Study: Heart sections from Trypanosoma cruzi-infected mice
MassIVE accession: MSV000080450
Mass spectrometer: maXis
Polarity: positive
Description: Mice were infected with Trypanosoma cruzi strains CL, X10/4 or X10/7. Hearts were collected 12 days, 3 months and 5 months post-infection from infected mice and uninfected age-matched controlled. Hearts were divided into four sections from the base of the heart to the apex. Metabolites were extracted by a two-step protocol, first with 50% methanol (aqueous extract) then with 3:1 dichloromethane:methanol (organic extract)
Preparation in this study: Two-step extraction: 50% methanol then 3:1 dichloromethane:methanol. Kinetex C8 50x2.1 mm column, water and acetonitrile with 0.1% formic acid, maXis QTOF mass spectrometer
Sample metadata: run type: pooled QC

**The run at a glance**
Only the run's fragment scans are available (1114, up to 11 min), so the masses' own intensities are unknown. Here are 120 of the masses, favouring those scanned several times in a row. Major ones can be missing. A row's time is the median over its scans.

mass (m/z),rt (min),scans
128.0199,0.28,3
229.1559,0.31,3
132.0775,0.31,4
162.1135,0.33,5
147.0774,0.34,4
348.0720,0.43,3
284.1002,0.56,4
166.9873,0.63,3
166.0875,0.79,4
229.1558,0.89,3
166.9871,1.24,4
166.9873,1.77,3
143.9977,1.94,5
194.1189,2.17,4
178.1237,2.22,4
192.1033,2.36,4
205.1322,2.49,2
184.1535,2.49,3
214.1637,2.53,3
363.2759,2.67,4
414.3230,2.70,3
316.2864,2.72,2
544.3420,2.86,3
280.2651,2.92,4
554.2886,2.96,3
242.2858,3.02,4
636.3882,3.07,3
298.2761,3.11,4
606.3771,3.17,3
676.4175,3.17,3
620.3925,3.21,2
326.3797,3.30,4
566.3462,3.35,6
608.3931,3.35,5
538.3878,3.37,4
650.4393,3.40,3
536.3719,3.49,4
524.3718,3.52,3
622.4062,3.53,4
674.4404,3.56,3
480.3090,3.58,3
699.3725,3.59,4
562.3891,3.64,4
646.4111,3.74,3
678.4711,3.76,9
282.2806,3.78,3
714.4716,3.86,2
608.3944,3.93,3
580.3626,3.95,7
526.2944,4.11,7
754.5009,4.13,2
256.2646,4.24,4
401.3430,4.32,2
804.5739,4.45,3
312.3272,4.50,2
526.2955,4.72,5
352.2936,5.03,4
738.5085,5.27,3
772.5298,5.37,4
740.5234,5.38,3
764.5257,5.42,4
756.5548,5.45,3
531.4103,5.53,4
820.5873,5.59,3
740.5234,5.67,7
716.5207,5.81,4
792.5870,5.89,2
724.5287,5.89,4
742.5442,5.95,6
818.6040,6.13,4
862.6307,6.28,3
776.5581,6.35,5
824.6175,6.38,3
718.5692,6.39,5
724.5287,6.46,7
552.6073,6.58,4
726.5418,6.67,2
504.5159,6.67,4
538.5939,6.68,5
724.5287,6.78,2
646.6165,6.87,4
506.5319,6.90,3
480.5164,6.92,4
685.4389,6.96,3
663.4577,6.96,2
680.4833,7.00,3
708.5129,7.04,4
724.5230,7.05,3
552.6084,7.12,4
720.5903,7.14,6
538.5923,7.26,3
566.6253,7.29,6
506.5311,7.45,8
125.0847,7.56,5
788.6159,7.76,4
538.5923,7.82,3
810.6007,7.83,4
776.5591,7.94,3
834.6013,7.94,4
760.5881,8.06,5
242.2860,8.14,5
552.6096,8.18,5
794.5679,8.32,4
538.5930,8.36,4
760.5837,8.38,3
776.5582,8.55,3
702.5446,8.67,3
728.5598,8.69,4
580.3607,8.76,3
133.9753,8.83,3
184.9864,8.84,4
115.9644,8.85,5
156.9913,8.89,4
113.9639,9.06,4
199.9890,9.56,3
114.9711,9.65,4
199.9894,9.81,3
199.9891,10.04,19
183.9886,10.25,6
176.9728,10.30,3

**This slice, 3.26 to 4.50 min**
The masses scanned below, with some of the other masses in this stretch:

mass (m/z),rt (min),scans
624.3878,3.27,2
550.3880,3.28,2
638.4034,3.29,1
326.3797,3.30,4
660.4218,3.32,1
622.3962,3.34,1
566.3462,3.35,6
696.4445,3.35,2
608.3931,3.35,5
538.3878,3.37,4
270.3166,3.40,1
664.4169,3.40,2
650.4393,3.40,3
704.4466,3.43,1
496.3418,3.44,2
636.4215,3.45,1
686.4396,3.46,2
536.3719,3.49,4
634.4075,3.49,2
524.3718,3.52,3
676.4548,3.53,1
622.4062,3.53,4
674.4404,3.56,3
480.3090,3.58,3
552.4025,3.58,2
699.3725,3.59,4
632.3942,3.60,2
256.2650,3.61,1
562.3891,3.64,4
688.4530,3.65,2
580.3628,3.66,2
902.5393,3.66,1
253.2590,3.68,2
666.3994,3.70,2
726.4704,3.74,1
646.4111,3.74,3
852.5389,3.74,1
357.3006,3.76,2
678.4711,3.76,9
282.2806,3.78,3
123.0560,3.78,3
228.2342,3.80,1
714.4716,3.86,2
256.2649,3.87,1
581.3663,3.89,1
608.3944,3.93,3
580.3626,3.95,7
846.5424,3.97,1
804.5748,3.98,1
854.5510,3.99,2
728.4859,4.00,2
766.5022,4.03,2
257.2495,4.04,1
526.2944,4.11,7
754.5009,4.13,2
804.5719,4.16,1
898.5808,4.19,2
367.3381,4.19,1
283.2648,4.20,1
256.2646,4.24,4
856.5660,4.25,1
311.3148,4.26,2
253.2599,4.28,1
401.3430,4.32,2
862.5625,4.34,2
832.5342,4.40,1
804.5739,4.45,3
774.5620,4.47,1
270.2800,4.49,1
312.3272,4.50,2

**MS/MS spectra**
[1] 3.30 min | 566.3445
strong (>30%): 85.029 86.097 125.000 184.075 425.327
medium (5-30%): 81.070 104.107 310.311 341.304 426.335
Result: Ion formula C27H53NO9P+; adduct and structure open. Likely class: Glycerophospholipids.
Assigned peaks:
81.070 C6H9+
85.029 C4H5O2+
86.097 C5H12N+
104.107 C5H14NO+
310.311 C20H40NO+
341.304 C21H41O3+
425.327 C25H45O5+
426.335 C21H49NO5P+

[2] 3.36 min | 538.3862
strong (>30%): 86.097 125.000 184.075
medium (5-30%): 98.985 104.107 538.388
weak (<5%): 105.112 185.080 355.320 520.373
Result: Level 3: LPC 19:0 | C27H56NO7P | [M+H]+.
Assigned peaks:
86.097 C5H12N+
98.985 H4O4P+
104.107 C5H14NO+
520.373 C27H55NO6P+
538.388 C27H57NO7P+ (precursor)

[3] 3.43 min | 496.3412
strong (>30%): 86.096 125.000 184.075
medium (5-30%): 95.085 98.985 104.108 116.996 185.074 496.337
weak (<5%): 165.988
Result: [M+H]+ of LPC 16:0, C24H50NO7P (rule-based lipid annotation).
Assigned peaks:
86.096 C5H12N+
95.085 C7H11+
98.985 H4O4P+
104.108 C5H14NO+
496.337 C24H51NO7P+ (precursor)

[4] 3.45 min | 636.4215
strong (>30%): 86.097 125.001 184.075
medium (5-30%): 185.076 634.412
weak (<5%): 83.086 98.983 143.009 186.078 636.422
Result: Ion formula C32H63NO9P+; adduct and structure open.
Assigned peaks:
86.097 C5H12N+
636.422 C32H63NO9P+ (precursor)

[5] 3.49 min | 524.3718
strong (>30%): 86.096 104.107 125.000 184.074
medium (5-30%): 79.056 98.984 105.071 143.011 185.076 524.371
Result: [M+H]+ of LPC 18:0, C26H54NO7P (rule-based lipid annotation). The spectrum gives chain length, not branching or attachment site.
Assigned peaks:
79.056 C6H7+
86.096 C5H12N+
98.984 H4O4P+
104.107 C5H14NO+
105.071 C8H9+
143.011 C2H8O5P+
524.371 C26H55NO7P+ (precursor)

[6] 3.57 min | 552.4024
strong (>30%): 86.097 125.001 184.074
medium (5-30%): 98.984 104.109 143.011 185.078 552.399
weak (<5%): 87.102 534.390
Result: [M+H]+ of LPC 20:0, C28H58NO7P (rule-based lipid annotation). The spectrum gives chain length, not branching or attachment site.
Assigned peaks:
86.097 C5H12N+
98.984 H4O4P+
104.109 C5H14NO+
143.011 C2H8O5P+
552.399 C28H59NO7P+ (precursor)

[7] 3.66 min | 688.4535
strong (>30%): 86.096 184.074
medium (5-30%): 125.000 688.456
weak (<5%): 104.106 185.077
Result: Tentative composition C36H67NO9P+. Likely class: Glycerophospholipids.
Assigned peaks:
86.096 C5H12N+
104.106 C5H14NO+
688.456 C36H67NO9P+ (precursor)

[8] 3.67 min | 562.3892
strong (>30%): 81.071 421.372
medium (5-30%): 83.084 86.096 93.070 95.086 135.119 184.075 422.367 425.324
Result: Tentative composition C29H57NO7P+. Likely class: Glycerophospholipids.
Assigned peaks:
81.071 C6H9+
83.084 C6H11+
86.096 C5H12N+
93.070 C7H9+
95.086 C7H11+
135.119 C10H15+
421.372 C27H49O3+
422.367 C26H48NO3+

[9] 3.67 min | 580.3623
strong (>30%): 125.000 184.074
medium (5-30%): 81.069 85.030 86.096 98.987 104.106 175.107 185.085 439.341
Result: Tentative composition C28H55NO9P+.
Assigned peaks:
81.069 C6H9+
85.030 C4H5O2+
86.096 C5H12N+
104.106 C5H14NO+
439.341 C26H47O5+

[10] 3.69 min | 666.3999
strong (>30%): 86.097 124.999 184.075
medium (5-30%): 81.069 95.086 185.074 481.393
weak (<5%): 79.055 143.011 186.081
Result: Tentatively the lipid PS 26:1;O (C32H60NO11P, [M+H]+).
Assigned peaks:
79.055 C6H7+
81.069 C6H9+
86.097 C5H12N+
95.086 C7H11+
481.393 C29H53O5+

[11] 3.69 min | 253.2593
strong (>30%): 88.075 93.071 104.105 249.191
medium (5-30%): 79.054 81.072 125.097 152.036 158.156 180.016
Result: No formula scored well. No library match.

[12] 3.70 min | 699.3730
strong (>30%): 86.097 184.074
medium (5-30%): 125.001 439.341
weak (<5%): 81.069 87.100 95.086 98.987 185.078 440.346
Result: By mass alone: 86.097 C5H12N+. Formula candidates: C41H49F2N4O4+ 0.35; C44H48FN4O3+ 0.33; C38H50F3N4O5+ 0.32. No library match.

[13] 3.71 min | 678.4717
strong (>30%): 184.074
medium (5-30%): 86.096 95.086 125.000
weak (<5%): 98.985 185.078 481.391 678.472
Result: C35H69NO9P+; most likely C35H68NO9P as [M+H]+. No structure assigned.
Assigned peaks:
86.096 C5H12N+
95.086 C7H11+
678.472 C35H69NO9P+ (precursor)

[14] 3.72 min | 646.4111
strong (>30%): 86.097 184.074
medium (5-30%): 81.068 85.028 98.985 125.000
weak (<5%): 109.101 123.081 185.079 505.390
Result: Tentative composition C33H61NO9P+.
Assigned peaks:
81.068 C6H9+
85.028 C4H5O2+
86.097 C5H12N+
98.985 H4O4P+

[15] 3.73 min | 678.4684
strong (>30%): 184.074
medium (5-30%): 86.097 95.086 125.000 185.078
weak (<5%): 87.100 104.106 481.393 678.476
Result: C35H69NO9P+; most likely C35H68NO9P as [M+H]+. No structure assigned. Likely class: Glycerophospholipids.
Assigned peaks:
86.097 C5H12N+
95.086 C7H11+
678.476 C35H69NO9P+ (precursor)

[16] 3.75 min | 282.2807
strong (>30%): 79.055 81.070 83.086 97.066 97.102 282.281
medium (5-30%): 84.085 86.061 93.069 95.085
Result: Ion formula C18H36NO+; adduct and structure open.
Assigned peaks:
79.055 C6H7+
81.070 C6H9+
83.086 C6H11+
86.061 C4H8NO+
93.069 C7H9+
95.085 C7H11+
97.066 C6H9O+
97.102 C7H13+
282.281 C18H36NO+ (precursor)

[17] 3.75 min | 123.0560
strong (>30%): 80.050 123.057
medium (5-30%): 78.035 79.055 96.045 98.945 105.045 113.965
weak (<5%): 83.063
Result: [M+H]+ of C6H6N2O, probably Nicotinamide, NC(=O)c1cccnc1. This scan alone may not settle the call.
Assigned peaks:
78.035 C5H4N+
80.050 C5H6N+
96.045 C5H6NO+
105.045 C6H5N2+
123.057 C6H7N2O+ (precursor)
Structure candidates for C6H6N2O [M+H]+, most likely first:
0.83 Nicotinamide, NC(=O)c1cccnc1
0.17 other

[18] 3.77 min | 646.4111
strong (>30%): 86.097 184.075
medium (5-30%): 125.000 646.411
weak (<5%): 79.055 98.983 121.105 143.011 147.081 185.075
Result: Tentative composition C33H61NO9P+.
Assigned peaks:
86.097 C5H12N+
646.411 C33H61NO9P+ (precursor)

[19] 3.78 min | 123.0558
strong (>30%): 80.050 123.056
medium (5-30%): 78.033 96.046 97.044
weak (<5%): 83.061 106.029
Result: [M+H]+ of C6H6N2O, probably Nicotinamide, NC(=O)c1cccnc1. Likely class: Pyridines and derivatives.
Assigned peaks:
78.033 C5H4N+
80.050 C5H6N+
96.046 C5H6NO+
106.029 C6H4NO+
123.056 C6H7N2O+ (precursor)
Structure candidates for C6H6N2O [M+H]+, most likely first:
0.89 Nicotinamide, NC(=O)c1cccnc1
0.11 other

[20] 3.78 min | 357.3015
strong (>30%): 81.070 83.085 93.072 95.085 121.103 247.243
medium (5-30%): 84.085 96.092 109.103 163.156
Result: C21H41O4+; most likely C21H40O4 as [M+H]+. No structure assigned.
Assigned peaks:
81.070 C6H9+
83.085 C6H11+
93.072 C7H9+
95.085 C7H11+
109.103 C8H13+
121.103 C9H13+
247.243 C18H31+

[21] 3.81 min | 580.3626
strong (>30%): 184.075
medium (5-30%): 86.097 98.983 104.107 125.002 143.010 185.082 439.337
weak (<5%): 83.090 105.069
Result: Tentative composition C28H55NO9P+.
Assigned peaks:
86.097 C5H12N+
98.983 H4O4P+
104.107 C5H14NO+
105.069 C8H9+
143.010 C2H8O5P+
439.337 C26H48O3P+

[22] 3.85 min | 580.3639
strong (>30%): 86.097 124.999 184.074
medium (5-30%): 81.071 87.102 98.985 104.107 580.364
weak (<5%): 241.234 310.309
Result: C28H55NO9P+; most likely C28H54NO9P as [M+H]+. No structure assigned.
Assigned peaks:
81.071 C6H9+
86.097 C5H12N+
98.985 H4O4P+
104.107 C5H14NO+
310.309 C20H40NO+
580.364 C28H55NO9P+ (precursor)

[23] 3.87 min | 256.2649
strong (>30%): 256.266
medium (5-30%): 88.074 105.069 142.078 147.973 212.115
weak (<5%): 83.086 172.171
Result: Tentative composition C16H34NO+.

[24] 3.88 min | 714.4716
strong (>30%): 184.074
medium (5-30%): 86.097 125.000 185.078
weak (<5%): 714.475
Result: Ion formula C38H69NO9P+; adduct and structure open.
Assigned peaks:
86.097 C5H12N+
714.475 C38H69NO9P+ (precursor)

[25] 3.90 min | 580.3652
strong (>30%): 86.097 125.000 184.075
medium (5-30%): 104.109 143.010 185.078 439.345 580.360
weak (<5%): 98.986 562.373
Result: Tentative composition C28H55NO9P+. This scan alone may not settle the call.
Assigned peaks:
86.097 C5H12N+
143.010 C2H8O5P+
439.345 C26H47O5+
580.360 C28H55NO9P+ (precursor)

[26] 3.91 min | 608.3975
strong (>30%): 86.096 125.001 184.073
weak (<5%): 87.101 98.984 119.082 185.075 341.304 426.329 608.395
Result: Tentatively the lipid PC 22:1;O (C30H58NO9P, [M+H]+).
Assigned peaks:
86.096 C5H12N+
608.395 C30H59NO9P+ (precursor)

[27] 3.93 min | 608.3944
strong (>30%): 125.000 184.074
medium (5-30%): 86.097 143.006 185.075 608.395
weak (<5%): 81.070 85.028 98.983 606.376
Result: Tentatively the lipid PC 22:1;O (C30H58NO9P, [M+H]+).
Assigned peaks:
85.028 C4H5O2+
86.097 C5H12N+
98.983 H4O4P+
608.395 C30H59NO9P+ (precursor)

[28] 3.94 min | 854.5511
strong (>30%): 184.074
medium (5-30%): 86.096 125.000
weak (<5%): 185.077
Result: Tentatively the lipid PC 38:6;O3 (C46H80NO11P, [M+H]+).
Assigned peaks:
86.096 C5H12N+

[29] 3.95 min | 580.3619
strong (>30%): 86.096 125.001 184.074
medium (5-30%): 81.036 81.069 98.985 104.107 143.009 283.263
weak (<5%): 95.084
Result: C28H55NO9P+; most likely C28H54NO9P as [M+H]+. No structure assigned. This scan alone may not settle the call.
Assigned peaks:
81.069 C6H9+
86.096 C5H12N+
98.985 H4O4P+
104.107 C5H14NO+
143.009 C2H8O5P+
283.263 C18H35O2+

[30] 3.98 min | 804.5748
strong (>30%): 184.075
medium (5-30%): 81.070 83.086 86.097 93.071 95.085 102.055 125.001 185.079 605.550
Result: Tentative composition C43H83NO10P+.
Assigned peaks:
81.070 C6H9+
83.086 C6H11+
86.097 C5H12N+
93.071 C7H9+
95.085 C7H11+
102.055 C4H8NO2+
Structure candidates for C43H82NO10P [M+H]+, most likely first:
0.15 CCCCCCCCC=CCCCCCCCC(=O)OC(COC(=O)CCCCCCCCCCCCCCCCC)COP(=O)(O)OCCNCC(=O)O
0.85 other

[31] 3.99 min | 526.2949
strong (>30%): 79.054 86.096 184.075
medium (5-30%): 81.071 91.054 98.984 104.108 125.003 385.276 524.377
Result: Tentative composition C27H45NO7P+.
Assigned peaks:
79.054 C6H7+
81.071 C6H9+
86.096 C5H12N+
91.054 C7H7+
98.984 H4O4P+
104.108 C5H14NO+
385.276 C25H37O3+

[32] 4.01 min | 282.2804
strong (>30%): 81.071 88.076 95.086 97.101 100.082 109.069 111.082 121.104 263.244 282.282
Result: Tentative composition C18H36NO+.

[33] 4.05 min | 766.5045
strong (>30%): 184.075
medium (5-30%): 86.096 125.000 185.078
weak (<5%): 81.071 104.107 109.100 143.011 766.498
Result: Tentatively the lipid PC 34:6;O (C42H72NO9P, [M+H]+).
Assigned peaks:
86.096 C5H12N+
766.498 C42H73NO9P+ (precursor)

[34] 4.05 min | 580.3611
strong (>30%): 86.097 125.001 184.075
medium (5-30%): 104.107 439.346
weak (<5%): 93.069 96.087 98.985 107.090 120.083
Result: Tentative composition C28H55NO9P+.
Assigned peaks:
86.097 C5H12N+
98.985 H4O4P+
104.107 C5H14NO+
439.346 C26H47O5+

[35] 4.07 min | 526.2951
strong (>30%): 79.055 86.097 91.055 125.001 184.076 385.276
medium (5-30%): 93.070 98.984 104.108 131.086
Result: Tentative composition C27H45NO7P+.
Assigned peaks:
79.055 C6H7+
86.097 C5H12N+
91.055 C7H7+
93.070 C7H9+
98.984 H4O4P+
104.108 C5H14NO+
131.086 C10H11+
385.276 C25H37O3+

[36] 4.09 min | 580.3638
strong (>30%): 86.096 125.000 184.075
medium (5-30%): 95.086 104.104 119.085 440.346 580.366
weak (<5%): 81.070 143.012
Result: C28H55NO9P+; most likely C28H54NO9P as [M+H]+. No structure assigned.
Assigned peaks:
81.070 C6H9+
86.096 C5H12N+
95.086 C7H11+
119.085 C9H11+
440.346 C22H51NO5P+
580.366 C28H55NO9P+ (precursor)

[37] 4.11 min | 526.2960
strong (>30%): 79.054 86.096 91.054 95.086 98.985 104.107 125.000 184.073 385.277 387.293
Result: Tentative composition C27H45NO7P+.
Assigned peaks:
79.054 C6H7+
86.096 C5H12N+
91.054 C7H7+
95.086 C7H11+
98.985 H4O4P+
104.107 C5H14NO+
385.277 C25H37O3+
387.293 C25H39O3+

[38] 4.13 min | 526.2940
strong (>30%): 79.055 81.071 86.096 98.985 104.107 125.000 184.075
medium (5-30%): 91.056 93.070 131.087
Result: Tentative composition C27H45NO7P+.
Assigned peaks:
79.055 C6H7+
81.071 C6H9+
86.096 C5H12N+
91.056 C7H7+
93.070 C7H9+
98.985 H4O4P+
104.107 C5H14NO+
131.087 C10H11+

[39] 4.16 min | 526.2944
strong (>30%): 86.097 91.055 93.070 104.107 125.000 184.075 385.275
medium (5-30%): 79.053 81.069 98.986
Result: Tentative composition C27H45NO7P+.
Assigned peaks:
79.053 C6H7+
81.069 C6H9+
86.097 C5H12N+
91.055 C7H7+
93.070 C7H9+
98.986 H4O4P+
104.107 C5H14NO+
385.275 C25H37O3+

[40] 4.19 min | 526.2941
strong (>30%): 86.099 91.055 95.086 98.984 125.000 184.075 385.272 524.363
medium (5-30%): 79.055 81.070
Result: Tentative composition C27H45NO7P+.
Assigned peaks:
79.055 C6H7+
81.070 C6H9+
91.055 C7H7+
95.086 C7H11+
98.984 H4O4P+

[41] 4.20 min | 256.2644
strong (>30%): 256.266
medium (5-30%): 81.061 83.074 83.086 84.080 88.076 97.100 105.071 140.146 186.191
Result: C16H34NO+; most likely C16H33NO as [M+H]+. No structure assigned.

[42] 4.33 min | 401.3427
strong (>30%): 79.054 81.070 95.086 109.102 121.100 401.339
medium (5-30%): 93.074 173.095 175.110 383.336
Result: Tentative composition C27H45O2+.
Assigned peaks:
79.054 C6H7+
81.070 C6H9+
95.086 C7H11+
109.102 C8H13+
121.100 C9H13+
173.095 C12H13O+
175.110 C12H15O+
383.336 C27H43O+
401.339 C27H45O2+ (precursor)

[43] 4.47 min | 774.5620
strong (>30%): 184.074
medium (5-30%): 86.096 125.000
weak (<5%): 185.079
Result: Ion formula C42H81NO9P+; adduct and structure open. Likely class: Glycerophospholipids.
Assigned peaks:
86.096 C5H12N+

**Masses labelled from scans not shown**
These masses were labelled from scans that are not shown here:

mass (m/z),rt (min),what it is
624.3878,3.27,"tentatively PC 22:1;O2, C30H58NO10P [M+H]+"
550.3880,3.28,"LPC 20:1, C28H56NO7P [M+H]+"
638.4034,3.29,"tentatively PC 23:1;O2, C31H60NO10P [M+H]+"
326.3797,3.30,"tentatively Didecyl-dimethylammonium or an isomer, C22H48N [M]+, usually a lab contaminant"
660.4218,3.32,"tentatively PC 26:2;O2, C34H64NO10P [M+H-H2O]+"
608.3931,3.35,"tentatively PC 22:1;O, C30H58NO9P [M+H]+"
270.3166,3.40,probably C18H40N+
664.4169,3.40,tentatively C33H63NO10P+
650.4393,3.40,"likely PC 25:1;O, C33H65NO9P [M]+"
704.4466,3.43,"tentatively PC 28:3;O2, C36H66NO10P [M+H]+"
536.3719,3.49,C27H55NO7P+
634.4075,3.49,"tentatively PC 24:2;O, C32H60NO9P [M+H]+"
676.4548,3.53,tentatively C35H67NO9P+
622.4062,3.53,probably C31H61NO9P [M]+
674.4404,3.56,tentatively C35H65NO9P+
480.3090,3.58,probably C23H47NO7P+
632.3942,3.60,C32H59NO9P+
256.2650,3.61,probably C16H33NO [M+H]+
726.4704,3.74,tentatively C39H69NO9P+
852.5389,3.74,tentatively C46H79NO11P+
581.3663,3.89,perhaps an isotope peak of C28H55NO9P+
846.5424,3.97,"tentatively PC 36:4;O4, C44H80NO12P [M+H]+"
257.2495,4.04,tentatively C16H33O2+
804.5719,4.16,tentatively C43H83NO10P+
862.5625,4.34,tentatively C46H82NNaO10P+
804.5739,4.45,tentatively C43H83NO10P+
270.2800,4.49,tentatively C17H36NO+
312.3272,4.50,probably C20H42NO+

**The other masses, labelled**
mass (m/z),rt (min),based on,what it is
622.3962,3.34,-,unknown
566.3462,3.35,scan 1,C27H53NO9P+
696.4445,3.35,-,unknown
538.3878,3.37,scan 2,"LPC 19:0, C27H56NO7P [M+H]+"
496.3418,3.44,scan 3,"LPC 16:0, C24H50NO7P [M+H]+"
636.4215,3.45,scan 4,C32H63NO9P+
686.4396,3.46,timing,probably [M+H-H2O]+ of the molecule that gives 704.4466 (tentatively PC 28:3;O2)
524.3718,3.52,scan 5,"LPC 18:0, C26H54NO7P [M+H]+"
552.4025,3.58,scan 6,"LPC 20:0, C28H58NO7P [M+H]+"
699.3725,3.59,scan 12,unknown
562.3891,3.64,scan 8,tentatively C29H57NO7P+
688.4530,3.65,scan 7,tentatively C36H67NO9P+
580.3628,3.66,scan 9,tentatively C28H55NO9P+
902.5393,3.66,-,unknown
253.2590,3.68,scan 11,unknown
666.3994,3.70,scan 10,"tentatively PS 26:1;O, C32H60NO11P [M+H]+"
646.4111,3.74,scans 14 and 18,tentatively C33H61NO9P+
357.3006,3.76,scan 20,probably C21H40O4 [M+H]+
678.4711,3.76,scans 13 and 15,probably C35H68NO9P [M+H]+
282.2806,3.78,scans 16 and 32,C18H36NO+
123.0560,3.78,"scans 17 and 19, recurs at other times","likely Nicotinamide, C6H6N2O [M+H]+ (perhaps background, or a peak's tail)"
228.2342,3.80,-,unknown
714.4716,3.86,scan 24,C38H69NO9P+
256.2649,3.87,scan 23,tentatively C16H34NO+
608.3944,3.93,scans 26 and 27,"tentatively PC 22:1;O, C30H58NO9P [M+H]+"
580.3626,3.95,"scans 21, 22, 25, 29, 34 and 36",probably C28H54NO9P [M+H]+
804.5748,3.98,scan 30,tentatively C43H83NO10P+
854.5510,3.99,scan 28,"tentatively PC 38:6;O3, C46H80NO11P [M+H]+"
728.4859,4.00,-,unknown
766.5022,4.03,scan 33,"tentatively PC 34:6;O, C42H72NO9P [M+H]+"
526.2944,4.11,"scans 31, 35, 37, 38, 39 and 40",tentatively C27H45NO7P+
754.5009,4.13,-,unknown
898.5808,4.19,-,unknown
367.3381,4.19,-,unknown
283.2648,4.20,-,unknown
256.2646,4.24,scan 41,probably C16H33NO [M+H]+
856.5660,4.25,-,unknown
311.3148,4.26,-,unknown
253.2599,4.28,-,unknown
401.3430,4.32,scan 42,tentatively C27H45O2+
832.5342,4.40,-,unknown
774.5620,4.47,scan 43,C42H81NO9P+

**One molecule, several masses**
- At 3.43 min, 2 masses probably come from one molecule, tentatively PC 28:3;O2 (C36H66NO10P): 704.4466 [M+H]+ and 686.4396 [M+H-H2O]+.